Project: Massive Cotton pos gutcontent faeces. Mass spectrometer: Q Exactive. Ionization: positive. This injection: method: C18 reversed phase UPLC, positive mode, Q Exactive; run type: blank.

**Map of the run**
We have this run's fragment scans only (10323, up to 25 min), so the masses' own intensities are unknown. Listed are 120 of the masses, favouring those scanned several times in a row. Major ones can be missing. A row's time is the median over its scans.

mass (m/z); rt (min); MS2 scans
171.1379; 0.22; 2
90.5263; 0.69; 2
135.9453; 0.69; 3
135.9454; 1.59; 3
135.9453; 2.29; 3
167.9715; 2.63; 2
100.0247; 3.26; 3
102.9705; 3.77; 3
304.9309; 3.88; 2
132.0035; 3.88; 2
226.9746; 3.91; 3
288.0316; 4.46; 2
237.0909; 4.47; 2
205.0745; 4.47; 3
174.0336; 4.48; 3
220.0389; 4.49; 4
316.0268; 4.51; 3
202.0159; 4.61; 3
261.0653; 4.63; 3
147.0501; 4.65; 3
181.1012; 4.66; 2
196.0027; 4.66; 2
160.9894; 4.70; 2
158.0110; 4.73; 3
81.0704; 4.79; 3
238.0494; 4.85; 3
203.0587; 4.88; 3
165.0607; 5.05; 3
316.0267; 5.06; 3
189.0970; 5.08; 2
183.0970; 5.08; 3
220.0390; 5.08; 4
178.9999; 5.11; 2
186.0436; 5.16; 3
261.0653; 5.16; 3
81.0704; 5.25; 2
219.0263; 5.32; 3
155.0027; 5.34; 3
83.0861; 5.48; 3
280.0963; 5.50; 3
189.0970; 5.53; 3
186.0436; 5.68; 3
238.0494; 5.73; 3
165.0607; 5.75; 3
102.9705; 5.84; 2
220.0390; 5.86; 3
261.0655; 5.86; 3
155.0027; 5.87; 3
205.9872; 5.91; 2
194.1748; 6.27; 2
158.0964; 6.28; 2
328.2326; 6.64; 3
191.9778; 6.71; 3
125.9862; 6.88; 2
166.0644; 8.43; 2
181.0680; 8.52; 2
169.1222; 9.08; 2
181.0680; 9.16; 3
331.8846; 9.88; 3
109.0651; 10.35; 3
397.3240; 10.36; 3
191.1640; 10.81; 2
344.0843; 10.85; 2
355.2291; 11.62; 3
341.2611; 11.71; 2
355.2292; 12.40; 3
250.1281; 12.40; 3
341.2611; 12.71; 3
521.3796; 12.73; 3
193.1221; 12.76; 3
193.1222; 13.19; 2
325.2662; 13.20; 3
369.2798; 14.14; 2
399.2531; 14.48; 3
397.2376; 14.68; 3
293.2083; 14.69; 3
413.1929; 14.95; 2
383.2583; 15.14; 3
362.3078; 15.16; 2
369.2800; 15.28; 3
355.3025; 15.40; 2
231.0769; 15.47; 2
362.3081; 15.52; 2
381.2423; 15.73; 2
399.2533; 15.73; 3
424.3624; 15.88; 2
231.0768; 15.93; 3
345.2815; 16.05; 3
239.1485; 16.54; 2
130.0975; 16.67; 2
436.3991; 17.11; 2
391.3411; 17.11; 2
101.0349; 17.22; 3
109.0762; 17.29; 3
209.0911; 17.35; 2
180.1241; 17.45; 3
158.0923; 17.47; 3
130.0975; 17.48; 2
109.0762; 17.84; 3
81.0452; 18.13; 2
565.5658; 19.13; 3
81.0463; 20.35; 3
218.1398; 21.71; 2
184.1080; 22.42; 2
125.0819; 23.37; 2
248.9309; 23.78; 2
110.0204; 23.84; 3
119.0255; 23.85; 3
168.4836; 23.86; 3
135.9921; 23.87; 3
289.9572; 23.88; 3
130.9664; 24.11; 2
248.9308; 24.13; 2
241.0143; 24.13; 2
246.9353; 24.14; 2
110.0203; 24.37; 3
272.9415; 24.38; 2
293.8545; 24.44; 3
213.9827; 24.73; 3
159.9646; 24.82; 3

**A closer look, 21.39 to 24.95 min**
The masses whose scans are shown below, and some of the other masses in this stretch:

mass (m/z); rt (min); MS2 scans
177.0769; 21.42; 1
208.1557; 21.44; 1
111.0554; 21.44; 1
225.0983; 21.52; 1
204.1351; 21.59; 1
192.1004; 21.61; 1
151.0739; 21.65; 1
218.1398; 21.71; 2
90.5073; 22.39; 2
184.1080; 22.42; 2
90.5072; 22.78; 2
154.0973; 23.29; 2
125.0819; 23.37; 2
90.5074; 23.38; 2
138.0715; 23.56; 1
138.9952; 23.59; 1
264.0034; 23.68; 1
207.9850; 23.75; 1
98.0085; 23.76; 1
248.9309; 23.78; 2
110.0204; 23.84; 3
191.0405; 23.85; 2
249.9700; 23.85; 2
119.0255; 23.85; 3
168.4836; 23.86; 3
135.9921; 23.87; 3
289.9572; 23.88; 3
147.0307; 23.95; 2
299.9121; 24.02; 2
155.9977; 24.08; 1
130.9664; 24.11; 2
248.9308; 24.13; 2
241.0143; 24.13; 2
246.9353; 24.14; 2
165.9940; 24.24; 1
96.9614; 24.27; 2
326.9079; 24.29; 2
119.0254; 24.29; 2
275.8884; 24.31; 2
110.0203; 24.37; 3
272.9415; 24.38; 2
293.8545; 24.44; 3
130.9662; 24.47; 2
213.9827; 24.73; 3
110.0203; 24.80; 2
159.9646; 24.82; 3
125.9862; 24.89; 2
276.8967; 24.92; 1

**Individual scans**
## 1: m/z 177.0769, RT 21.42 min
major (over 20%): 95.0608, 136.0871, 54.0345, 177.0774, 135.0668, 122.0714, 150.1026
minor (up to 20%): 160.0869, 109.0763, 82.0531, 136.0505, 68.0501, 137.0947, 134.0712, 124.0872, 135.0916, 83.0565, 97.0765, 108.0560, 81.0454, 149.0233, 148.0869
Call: Peaks explained: 135.0668 C6H7N4+, 122.0714 C6H8N3+, 95.0608 C5H7N2+, 54.0345 C3H4N+. Ion formula C8H9N4O+; adduct and structure open. Estimated probability 0.93.

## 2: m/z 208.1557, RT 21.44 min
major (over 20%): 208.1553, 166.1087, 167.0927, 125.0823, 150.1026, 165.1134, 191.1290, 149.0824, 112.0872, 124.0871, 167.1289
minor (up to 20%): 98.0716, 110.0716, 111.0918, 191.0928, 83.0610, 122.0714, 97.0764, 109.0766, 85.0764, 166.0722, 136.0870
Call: Ion formula C10H18N5+; adduct and structure open. Estimated probability 0.92.

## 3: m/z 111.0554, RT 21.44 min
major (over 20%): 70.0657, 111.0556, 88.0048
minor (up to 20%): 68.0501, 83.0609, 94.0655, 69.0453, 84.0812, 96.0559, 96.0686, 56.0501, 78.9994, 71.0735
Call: Tentative composition C5H7N2O+. Another ion of the same compound would help confirm this.

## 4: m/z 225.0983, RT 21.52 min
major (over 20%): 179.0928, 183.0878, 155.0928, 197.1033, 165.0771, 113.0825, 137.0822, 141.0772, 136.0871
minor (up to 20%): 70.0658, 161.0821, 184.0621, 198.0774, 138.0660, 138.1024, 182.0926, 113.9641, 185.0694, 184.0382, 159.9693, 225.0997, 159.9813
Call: Assigned product ions: 183.0878 C7H11N4O2+, 179.0928 C8H11N4O+, 155.0928 C6H11N4O+. C9H13N4O3+; most likely C9H12N4O3 as [M+H]+. No structure assigned. Estimated probability 0.75.

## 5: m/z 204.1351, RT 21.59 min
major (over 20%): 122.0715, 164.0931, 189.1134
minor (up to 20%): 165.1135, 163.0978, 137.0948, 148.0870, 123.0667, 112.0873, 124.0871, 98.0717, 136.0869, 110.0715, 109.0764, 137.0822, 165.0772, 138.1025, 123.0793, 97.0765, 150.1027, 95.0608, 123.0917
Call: Fragments with one fitting formula: 148.0870 C8H10N3+, 138.1025 C7H12N3+, 136.0869 C7H10N3+, 112.0873 C5H10N3+, 98.0717 C4H8N3+.

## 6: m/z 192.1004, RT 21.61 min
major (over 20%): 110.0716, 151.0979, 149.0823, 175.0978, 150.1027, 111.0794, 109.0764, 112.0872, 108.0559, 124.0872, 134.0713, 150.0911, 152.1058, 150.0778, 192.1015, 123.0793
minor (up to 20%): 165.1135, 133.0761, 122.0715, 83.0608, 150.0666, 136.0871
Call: Losses from the precursor: C2H2O to 150.0911. Fragments with one fitting formula: 150.1027 C8H12N3+, 150.0778 C6H8N5+, 134.0713 C7H8N3+, 124.0872 C6H10N3+, 112.0872 C5H10N3+.

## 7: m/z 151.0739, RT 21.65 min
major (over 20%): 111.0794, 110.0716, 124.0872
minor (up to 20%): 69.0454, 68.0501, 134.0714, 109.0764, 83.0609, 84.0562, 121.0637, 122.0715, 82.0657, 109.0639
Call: Fragments with one fitting formula: 134.0714 C7H8N3+, 122.0715 C6H8N3+, 110.0716 C5H8N3+, 109.0764 C6H9N2+, 83.0609 C4H7N2+.

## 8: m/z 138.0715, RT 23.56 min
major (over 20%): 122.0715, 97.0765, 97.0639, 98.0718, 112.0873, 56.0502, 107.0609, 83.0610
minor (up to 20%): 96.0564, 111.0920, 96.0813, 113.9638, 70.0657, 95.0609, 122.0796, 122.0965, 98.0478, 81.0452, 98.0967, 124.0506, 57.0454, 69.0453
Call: Unknown.

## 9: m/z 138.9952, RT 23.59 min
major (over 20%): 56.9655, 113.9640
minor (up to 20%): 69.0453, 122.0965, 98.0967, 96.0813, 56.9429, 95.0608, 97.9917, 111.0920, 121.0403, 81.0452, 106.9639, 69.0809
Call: Likely inorganic or metal-containing ion. Estimated probability 0.80.

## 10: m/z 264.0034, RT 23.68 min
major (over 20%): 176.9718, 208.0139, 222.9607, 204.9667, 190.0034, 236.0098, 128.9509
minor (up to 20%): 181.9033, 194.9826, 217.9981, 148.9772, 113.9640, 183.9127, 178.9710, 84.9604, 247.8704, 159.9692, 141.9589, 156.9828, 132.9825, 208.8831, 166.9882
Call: Likely inorganic or metal-containing ion. Estimated probability 0.80.

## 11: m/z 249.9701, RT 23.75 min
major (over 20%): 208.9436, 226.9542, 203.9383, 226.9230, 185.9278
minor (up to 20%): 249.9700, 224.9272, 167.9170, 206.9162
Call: Likely inorganic or metal-containing ion. Estimated probability 0.80.

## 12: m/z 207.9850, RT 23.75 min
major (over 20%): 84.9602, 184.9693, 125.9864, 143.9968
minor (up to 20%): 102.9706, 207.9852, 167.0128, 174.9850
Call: Likely inorganic or metal-containing ion. Estimated probability 0.80.

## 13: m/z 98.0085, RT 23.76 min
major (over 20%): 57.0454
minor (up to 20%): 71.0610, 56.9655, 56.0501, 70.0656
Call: Not annotated.

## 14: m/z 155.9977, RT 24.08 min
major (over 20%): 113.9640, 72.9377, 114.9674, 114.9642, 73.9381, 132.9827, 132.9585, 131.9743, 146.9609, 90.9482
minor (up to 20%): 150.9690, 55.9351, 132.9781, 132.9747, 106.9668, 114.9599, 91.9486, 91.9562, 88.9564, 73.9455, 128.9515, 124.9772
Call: Likely inorganic or metal-containing ion. Estimated probability 0.80.

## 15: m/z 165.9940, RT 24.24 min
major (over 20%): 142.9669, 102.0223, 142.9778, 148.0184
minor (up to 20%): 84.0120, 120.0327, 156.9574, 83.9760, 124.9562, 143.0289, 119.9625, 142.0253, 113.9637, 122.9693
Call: Likely metal adduct ion. Estimated probability 0.66.

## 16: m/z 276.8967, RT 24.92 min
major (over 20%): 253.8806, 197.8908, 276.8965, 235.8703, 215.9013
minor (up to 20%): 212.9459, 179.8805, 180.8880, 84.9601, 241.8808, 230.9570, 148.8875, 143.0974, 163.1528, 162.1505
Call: Likely inorganic or metal-containing ion. Estimated probability 0.80.

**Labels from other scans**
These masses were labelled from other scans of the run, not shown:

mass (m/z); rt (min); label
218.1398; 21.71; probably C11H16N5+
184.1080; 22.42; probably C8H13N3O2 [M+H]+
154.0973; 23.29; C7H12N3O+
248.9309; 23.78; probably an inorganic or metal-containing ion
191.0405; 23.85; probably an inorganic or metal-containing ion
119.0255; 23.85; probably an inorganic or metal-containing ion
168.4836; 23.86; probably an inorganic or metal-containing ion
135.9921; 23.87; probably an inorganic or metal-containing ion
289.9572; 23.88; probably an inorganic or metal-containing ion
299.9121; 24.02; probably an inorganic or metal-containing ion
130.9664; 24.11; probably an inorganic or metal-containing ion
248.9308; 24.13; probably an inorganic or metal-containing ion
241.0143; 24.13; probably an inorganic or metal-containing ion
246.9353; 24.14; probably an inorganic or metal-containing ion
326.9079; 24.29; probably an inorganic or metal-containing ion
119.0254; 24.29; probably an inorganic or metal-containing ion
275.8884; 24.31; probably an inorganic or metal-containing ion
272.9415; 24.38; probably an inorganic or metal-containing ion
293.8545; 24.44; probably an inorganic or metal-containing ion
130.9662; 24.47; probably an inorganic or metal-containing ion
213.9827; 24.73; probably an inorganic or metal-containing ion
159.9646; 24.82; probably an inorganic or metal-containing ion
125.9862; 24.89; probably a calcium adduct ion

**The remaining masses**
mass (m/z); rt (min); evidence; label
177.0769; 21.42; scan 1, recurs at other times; C8H9N4O+ (perhaps background, or a peak's tail)
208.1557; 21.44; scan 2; C10H18N5+
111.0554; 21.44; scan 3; tentatively C5H7N2O+
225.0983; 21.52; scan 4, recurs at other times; probably C9H12N4O3 [M+H]+ (perhaps background, or a peak's tail)
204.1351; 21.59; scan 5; unassigned
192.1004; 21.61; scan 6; unassigned
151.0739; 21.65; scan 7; unassigned
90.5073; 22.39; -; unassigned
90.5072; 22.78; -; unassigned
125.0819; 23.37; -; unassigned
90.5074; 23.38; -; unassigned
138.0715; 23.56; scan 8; unassigned
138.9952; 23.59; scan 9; probably an inorganic or metal-containing ion
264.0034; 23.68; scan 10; probably an inorganic or metal-containing ion
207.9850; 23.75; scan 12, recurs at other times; probably an inorganic or metal-containing ion (perhaps background, or a peak's tail)
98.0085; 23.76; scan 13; unassigned
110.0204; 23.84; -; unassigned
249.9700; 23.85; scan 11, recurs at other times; probably an inorganic or metal-containing ion (perhaps background, or a peak's tail)
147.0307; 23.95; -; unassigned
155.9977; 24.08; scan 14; probably an inorganic or metal-containing ion
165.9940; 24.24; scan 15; probably a metal adduct ion
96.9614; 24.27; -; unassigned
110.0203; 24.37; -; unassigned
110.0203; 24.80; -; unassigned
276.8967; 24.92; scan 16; probably an inorganic or metal-containing ion